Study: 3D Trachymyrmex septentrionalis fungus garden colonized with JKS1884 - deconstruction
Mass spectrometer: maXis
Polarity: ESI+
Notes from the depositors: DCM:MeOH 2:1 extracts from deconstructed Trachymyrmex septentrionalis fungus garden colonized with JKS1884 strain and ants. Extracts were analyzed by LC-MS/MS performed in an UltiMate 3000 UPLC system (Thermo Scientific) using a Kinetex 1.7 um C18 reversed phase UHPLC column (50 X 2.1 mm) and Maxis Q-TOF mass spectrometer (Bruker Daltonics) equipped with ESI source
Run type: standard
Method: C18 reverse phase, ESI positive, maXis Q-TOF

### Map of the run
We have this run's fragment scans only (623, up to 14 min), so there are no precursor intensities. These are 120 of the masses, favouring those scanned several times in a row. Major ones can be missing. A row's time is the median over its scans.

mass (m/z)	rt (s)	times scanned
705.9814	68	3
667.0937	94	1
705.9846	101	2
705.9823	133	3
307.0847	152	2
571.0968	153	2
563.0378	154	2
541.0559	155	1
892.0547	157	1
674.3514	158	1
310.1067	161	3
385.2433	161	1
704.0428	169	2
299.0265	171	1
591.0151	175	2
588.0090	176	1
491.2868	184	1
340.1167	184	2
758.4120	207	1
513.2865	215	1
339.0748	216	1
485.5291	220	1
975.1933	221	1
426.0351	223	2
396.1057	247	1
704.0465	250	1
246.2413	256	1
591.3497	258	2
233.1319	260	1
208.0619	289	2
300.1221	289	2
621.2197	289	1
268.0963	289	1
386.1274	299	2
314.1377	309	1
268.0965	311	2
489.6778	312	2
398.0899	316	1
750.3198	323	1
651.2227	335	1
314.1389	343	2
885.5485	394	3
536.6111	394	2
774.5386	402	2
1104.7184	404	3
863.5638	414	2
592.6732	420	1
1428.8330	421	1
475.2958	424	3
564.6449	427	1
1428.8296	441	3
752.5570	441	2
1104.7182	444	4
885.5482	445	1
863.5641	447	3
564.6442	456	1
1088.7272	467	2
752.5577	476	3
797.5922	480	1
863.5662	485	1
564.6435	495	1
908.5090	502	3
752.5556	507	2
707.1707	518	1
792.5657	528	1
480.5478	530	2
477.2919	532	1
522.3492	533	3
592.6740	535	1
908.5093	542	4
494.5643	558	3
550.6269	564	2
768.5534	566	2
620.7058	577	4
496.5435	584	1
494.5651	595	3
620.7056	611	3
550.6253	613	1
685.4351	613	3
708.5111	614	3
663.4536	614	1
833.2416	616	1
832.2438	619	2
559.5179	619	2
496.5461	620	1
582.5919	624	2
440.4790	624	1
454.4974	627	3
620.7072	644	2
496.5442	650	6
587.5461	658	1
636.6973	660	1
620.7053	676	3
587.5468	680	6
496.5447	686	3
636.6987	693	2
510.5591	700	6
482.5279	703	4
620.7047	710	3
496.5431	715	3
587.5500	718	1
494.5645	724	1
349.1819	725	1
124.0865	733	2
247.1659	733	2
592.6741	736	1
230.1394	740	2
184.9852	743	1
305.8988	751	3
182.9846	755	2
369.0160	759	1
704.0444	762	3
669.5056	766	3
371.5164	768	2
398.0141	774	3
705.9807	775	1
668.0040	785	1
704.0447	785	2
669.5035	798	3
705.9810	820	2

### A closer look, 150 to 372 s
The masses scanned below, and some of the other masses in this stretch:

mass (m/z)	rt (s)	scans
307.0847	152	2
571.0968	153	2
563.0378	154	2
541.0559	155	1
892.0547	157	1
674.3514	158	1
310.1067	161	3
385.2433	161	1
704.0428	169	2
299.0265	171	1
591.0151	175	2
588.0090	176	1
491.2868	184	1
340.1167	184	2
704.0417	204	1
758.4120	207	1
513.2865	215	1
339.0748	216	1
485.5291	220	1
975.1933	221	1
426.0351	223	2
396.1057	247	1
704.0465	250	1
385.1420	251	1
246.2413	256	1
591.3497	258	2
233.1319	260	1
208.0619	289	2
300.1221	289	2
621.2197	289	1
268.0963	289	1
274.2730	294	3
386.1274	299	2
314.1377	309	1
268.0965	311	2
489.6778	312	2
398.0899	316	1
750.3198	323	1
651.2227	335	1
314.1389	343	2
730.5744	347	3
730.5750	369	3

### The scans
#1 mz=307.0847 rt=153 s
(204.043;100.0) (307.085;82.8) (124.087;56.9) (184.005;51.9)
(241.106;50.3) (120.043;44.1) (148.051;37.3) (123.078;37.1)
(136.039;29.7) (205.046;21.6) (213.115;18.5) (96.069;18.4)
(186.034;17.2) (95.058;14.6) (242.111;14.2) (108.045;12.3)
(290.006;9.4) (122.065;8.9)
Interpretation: Likely Cc1cc(C)nc(NS(=O)(=O)c2ccc(NC=O)cc2)n1 (C13H14N4O3S, [M+H]+). Estimated probability 0.71. Likely class: Benzene and substituted derivatives.
Assigned peaks: 307.085 C13H15N4O3S+ precursor; 213.115 C12H13N4+ (CH2O3S lost); 186.034 C6H8N3O2S+ (*S(=O)(=O)Nc1nc(C)cc(C)n1); 184.005 C5H4N4O2S+•; 148.051 C7H6N3O+; 136.039 C7H6NO2+; 124.087 C6H10N3+ (*Nc1nc(C)cc(C)n1); 120.043 C5H4N4+•; 108.045 C6H6NO+
Ranked candidates for C13H14N4O3S [M+H]+: Cc1cc(C)nc(NS(=O)(=O)c2ccc(NC=O)cc2)n1: 0.71; other: 0.29

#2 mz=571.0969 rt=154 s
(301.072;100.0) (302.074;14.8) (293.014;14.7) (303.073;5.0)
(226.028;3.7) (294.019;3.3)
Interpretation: Formula candidates: C29H19N2O11+ 0.12. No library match.

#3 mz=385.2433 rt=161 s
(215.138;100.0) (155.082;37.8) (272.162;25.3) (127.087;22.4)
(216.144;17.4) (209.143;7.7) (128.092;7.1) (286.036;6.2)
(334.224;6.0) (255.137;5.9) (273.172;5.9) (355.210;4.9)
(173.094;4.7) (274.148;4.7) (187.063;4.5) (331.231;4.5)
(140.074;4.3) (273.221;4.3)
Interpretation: C18H33N4O5+; most likely C18H32N4O5 as [M+H]+. No structure assigned. Estimated probability 0.95. Likely class: Polypeptides.
Assigned peaks: 273.172 C15H21N4O+; 215.138 C10H19N2O3+; 155.082 C7H11N2O2+; 127.087 C6H11N2O+
Ranked candidates for C18H32N4O5 [M+H]+: CC(C)CC(N)C(=O)NCC(=O)N1CCCC1C(=O)NC(C(=O)O)C(C)C (in silico): 0.09; CCC(C)C(N)C(=O)NCC(=O)N1CCCC1C(=O)NC(C(=O)O)C(C)C (in silico): 0.07; other: 0.84

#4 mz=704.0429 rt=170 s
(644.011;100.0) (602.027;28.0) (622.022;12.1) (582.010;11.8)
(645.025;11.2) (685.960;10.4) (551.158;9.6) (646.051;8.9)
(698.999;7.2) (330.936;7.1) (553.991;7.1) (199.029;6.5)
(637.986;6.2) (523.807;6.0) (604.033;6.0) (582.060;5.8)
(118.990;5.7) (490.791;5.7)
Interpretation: Best formula C19H21ClF3N3O20 as [M+H]+; not identified further.
Assigned peaks: 645.025 C17H20ClF2N2O20+ (C2H2FN lost); 644.011 C18H18ClF3NO19+ (CH4N2O lost); 602.027 C19H15F3NO18+; 118.990 C4H4ClO2+

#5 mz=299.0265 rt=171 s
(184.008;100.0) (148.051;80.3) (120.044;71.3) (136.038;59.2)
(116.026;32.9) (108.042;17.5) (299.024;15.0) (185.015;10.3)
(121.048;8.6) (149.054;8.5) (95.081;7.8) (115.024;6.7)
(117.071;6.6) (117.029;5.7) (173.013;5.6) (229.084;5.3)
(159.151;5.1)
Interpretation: C10H11N4O3S2+; most likely C10H10N4O3S2 as [M+H]+. No structure assigned. Estimated probability 0.96. Likely class: Benzene and substituted derivatives.
Assigned peaks: 299.024 C10H11N4O3S2+ precursor; 185.015 C7H7NO3S+•; 184.008 C7H6NO3S+; 173.013 C4H5N4O2S+; 148.051 C7H6N3O+; 136.038 C5H4N4O+•; 120.044 C7H6NO+
Ranked candidates for C10H10N4O3S2 [M+H]+: Cc1nnc(NS(=O)(=O)c2ccc(NC=O)cc2)s1 (in silico): 0.22; other: 0.78

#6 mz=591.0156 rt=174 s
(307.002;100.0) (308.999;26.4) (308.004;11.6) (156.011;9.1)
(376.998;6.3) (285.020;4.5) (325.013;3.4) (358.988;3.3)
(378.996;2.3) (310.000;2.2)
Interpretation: Ion formula C20H18Cl2N8NaO4S2+; adduct and structure open. Estimated probability 0.97.

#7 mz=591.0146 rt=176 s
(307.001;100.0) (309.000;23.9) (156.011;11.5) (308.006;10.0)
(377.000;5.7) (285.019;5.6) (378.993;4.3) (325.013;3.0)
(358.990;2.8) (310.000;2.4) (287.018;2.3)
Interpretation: Ion formula C20H18Cl2N8NaO4S2+; adduct and structure open. Estimated probability 0.97. Likely class: Benzene and substituted derivatives.

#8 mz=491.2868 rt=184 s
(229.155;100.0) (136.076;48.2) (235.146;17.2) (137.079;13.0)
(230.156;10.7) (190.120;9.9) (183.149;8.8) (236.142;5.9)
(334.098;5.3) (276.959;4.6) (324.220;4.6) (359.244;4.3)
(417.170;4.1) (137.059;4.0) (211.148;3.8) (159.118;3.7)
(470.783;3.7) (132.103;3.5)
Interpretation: C25H39N4O6+; most likely C25H38N4O6 as [M+H]+. No structure assigned. Estimated probability 0.95. Likely class: Carboxylic acids and derivatives.
Assigned peaks: 235.146 C13H19N2O2+; 229.155 C11H21N2O3+; 183.149 C10H19N2O+; 136.076 C8H10NO+
Ranked candidates for C25H38N4O6 [M+H]+: tyrosyl-l-valyl-l-prolyl-l-leucine, CC(C)CC(NC(=O)C1CCCN1C(=O)C(NC(=O)C(N)Cc1ccc(O)cc1)C(C)C)C(=O)O: 0.46; CCC(C)C(NC(=O)C1CCCN1C(=O)C(NC(=O)C(N)Cc1ccc(O)cc1)C(C)C)C(=O)O (in silico): 0.09; other: 0.45

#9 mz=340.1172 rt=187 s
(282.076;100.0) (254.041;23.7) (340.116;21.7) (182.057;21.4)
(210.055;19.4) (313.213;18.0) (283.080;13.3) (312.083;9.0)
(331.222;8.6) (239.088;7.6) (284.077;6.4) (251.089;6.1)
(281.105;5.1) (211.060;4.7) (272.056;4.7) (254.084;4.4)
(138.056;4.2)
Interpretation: Formula candidates: C19H18NO5+ 0.82. If C19H18NO5+: assigned ions: 282.076 C16H12NO4+, 272.056 C14H10NO5+, 210.055 C13H8NO2+, 138.056 C7H8NO2+. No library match.

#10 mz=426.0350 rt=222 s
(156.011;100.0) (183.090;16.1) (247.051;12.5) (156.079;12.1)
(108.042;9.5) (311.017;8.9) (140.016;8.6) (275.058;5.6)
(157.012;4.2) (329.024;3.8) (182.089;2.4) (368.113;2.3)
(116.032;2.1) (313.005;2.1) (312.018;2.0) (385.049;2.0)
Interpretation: C15H16N5O4S3+; most likely C15H15N5O4S3 as [M+H]+. No structure assigned. Estimated probability 0.96. Likely class: Benzene and substituted derivatives.
Assigned peaks: 311.017 C12H11N2O4S2+; 247.051 C7H11N4O4S+; 183.090 C9H13NO3+•; 156.011 C4H4N4OS+•; 140.016 C6H6NOS+
Ranked candidates for C15H15N5O4S3 [M+H]+: Cc1nnc(NS(=O)(=O)c2ccc(NS(=O)(=O)c3ccc(N)cc3)cc2)s1 (in silico): 0.22; other: 0.78

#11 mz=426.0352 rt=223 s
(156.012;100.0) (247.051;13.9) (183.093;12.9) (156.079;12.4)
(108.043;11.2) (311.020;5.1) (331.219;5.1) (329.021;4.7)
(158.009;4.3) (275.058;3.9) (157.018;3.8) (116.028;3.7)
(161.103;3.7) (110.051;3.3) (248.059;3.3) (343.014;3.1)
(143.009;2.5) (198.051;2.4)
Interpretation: C15H16N5O4S3+; most likely C15H15N5O4S3 as [M+H]+. No structure assigned. Estimated probability 0.95. Likely class: Benzene and substituted derivatives.
Assigned peaks: 329.021 C11H13N4O2S3+ (C4H3NO2 lost); 247.051 C7H11N4O4S+; 158.009 C6H8NS2+; 156.012 C6H6NO2S+
Ranked candidates for C15H15N5O4S3 [M+H]+: Cc1nnc(NS(=O)(=O)c2ccc(NS(=O)(=O)c3ccc(N)cc3)cc2)s1 (in silico): 0.22; other: 0.78

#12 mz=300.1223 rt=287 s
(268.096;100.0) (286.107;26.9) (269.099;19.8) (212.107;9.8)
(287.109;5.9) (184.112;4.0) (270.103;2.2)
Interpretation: C17H18NO4+; most likely C17H17NO4 as [M+H]+. No structure assigned. Estimated probability 1.00.
Assigned peaks: 286.107 C16H16NO4+ (CH2 lost); 268.096 C16H14NO3+ (CH4O lost); 212.107 C14H14NO+ (C3H4O3 lost); 184.112 C13H14N+
Ranked candidates for C17H17NO4 [M+H]+: COC(=O)c1cc2cc3c4c(c2oc1=O)CCCN4CCC3 (in silico): 0.20; other: 0.80

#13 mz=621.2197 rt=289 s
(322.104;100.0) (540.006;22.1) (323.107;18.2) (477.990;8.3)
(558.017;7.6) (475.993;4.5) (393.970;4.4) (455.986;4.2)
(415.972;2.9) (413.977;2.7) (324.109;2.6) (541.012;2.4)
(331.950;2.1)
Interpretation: Comes out with scan 12, and together they fit one molecule, C17H17NO4, as [M+H]+ there and [2M+Na]+ here. So this ion is probably C34H34N2NaO8+.
Assigned peaks: 322.104 C17H17NNaO4+

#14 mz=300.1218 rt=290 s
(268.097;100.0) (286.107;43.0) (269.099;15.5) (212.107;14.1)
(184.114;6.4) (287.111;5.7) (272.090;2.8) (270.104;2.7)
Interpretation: C17H18NO4+; most likely C17H17NO4 as [M+H]+. No structure assigned. Estimated probability 0.99. Likely class: Coumarins and derivatives.
Assigned peaks: 286.107 C16H16NO4+ (CH2 lost); 268.097 C16H14NO3+ (CH4O lost); 212.107 C14H14NO+ (C3H4O3 lost)
Ranked candidates for C17H17NO4 [M+H]+: COC(=O)c1cc2cc3c4c(c2oc1=O)CCCN4CCC3 (in silico): 0.20; other: 0.80

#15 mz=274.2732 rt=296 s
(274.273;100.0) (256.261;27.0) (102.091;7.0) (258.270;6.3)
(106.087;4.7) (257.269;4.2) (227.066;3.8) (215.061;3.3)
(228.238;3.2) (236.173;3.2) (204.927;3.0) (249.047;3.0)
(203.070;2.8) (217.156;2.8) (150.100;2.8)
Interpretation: Ion formula C16H36NO2+; adduct and structure open.

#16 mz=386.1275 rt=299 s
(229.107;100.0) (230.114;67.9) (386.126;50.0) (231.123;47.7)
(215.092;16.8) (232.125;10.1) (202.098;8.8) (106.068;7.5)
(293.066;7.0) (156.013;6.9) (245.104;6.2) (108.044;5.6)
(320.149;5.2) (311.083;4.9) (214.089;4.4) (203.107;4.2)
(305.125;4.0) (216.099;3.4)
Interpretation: C18H20N5O3S+; most likely C18H19N5O3S as [M+H]+. No structure assigned. Estimated probability 0.97.
Assigned peaks: 386.126 C18H20N5O3S+ precursor; 245.104 C12H13N4O2+; 231.123 C12H15N4O+; 230.114 C15H18S+•; 215.092 C11H11N4O+; 214.089 C10H16NO2S+; 203.107 C13H15O2+; 202.098 C11H12N3O+; 106.068 C4H12NS+
Ranked candidates for C18H19N5O3S [M+H]+: COc1cc(NS(=O)(=O)c2ccc(N)cc2)nc(N(C)c2ccccc2)n1 (in silico): 0.10; other: 0.90

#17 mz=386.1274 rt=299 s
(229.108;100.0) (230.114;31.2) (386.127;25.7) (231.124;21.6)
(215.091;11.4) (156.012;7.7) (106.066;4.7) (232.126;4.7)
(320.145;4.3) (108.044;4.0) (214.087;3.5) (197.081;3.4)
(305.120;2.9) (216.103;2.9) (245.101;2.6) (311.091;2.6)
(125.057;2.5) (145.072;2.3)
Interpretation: C18H20N5O3S+; most likely C18H19N5O3S as [M+H]+. No structure assigned. Estimated probability 0.95. Likely class: Benzene and substituted derivatives.
Assigned peaks: 386.127 C18H20N5O3S+ precursor; 231.124 C12H15N4O+; 229.108 C12H13N4O+; 156.012 C6H6NO2S+; 108.044 C6H6NO+; 106.066 C7H8N+
Ranked candidates for C18H19N5O3S [M+H]+: Nc1ccc(S(=O)(=O)Nc2nc3ccccc3nc2N2CCOCC2)cc1: 0.11; other: 0.89

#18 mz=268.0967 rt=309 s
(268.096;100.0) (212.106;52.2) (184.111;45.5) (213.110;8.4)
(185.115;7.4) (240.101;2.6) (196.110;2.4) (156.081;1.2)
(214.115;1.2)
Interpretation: Ion formula C16H14NO3+; adduct and structure open. Estimated probability 0.99. Likely class: Coumarins and derivatives.
Assigned peaks: 268.096 C16H14NO3+ precursor; 240.101 C15H14NO2+ (CO lost); 212.106 C14H14NO+ (C2O2 lost); 184.111 C13H14N+ (C3O3 lost)

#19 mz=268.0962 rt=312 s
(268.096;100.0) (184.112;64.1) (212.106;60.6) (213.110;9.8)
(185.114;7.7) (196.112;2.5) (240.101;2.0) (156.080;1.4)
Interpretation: Ion formula C16H14NO3+; adduct and structure open. Estimated probability 0.99. Likely class: Coumarins and derivatives.
Assigned peaks: 268.096 C16H14NO3+ precursor; 212.106 C14H14NO+ (C2O2 lost); 184.112 C13H14N+ (C3O3 lost)

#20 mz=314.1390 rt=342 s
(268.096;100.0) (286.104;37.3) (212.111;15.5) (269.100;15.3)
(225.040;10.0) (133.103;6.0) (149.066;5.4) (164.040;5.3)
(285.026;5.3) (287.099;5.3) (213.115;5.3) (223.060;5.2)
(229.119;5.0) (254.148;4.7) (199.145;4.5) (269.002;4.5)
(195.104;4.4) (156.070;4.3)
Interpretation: Likely Coumarin 314, CCOC(=O)c1cc2cc3c4c(c2oc1=O)CCCN4CCC3 (C18H19NO4, [M+H]+). Estimated probability 0.89. Likely class: Coumarins and derivatives. This scan alone may not settle the call.
Assigned peaks: 268.096 C16H14NO3+ (C2H6O lost)
Ranked candidates for C18H19NO4 [M+H]+: Coumarin 314, CCOC(=O)c1cc2cc3c4c(c2oc1=O)CCCN4CCC3: 0.89; other: 0.11

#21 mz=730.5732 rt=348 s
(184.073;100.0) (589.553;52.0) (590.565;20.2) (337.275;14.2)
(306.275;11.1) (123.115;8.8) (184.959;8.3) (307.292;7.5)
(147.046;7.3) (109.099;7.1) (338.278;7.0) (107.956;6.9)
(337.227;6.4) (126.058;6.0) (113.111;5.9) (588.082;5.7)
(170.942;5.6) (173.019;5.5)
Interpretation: Precursor ion composition C41H81NO7P+; no structure assigned.
Assigned peaks: 590.565 C35H77NO3P+; 337.275 C21H37O3+; 184.073 C5H15NO4P+

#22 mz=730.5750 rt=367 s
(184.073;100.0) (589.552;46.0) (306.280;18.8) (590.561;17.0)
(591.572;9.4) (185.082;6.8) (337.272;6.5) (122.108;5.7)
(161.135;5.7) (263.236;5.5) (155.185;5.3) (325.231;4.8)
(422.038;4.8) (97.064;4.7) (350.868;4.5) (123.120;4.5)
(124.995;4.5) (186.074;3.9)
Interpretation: Ion formula probably C41H81NO7P+. This scan alone may not settle the call. Estimated probability 0.80.
Assigned peaks: 591.572 C39H75O3+; 306.280 C20H36NO+; 263.236 C18H31O+; 185.082 C9H13O4+

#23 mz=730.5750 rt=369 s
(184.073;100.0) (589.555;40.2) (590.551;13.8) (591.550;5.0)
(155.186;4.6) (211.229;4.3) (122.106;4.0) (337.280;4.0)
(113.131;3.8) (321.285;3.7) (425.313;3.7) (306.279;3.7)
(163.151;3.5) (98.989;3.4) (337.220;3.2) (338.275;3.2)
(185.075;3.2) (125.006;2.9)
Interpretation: Ion formula C41H81NO7P+; adduct and structure open. Estimated probability 0.99. Likely class: Glycerophospholipids.
Assigned peaks: 591.550 C35H76O4P+; 590.551 C38H72NO3+; 589.555 C39H73O3+; 184.073 C5H15NO4P+

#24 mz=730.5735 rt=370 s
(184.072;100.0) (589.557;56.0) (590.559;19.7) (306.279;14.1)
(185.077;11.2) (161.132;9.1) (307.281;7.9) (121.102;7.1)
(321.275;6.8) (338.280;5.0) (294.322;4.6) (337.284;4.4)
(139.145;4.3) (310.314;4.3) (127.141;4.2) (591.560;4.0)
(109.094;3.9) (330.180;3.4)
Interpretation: Ion formula probably C41H81NO7P+. This scan alone may not settle the call.

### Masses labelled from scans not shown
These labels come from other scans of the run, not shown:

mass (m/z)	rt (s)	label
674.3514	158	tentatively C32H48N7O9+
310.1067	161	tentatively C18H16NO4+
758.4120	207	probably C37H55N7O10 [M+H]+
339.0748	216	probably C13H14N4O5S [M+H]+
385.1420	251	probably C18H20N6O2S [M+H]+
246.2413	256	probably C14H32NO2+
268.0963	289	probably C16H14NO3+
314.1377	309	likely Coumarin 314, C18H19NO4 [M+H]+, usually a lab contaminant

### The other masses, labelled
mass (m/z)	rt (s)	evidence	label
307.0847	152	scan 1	likely Cc1cc(C)nc(NS(=O)(=O)c2ccc(NC=O)cc2)n1, C13H14N4O3S [M+H]+
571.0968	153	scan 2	no label
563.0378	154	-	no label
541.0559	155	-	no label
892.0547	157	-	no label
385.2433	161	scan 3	probably C18H32N4O5 [M+H]+
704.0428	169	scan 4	probably C19H21ClF3N3O20 [M+H]+
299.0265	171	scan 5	probably C10H10N4O3S2 [M+H]+
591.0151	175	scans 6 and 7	C20H18Cl2N8NaO4S2+
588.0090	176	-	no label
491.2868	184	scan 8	probably C25H38N4O6 [M+H]+
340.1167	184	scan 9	no label
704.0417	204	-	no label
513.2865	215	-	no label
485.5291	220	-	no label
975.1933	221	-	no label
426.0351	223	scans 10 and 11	probably C15H15N5O4S3 [M+H]+
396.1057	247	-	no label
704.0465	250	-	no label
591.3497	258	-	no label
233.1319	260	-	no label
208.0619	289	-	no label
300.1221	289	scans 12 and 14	probably C17H17NO4 [M+H]+
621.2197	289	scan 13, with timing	probably [2M+Na]+ of the molecule that gives 300.1221 (C17H17NO4)
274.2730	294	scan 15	probably C16H36NO2+
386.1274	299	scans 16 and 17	probably C18H19N5O3S [M+H]+
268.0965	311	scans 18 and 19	C16H14NO3+
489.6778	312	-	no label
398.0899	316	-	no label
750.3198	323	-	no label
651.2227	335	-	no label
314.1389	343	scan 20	likely Coumarin 314, C18H19NO4 [M+H]+, usually a lab contaminant
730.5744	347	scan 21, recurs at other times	C41H81NO7P+ (perhaps background, or a peak's tail)
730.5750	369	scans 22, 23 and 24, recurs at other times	tentatively C41H81NO7P+ (perhaps background, or a peak's tail)

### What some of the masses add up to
- At 289 s, 2 masses probably come from one molecule, C17H17NO4: 300.1221 [M+H]+ and 621.2197 [2M+Na]+.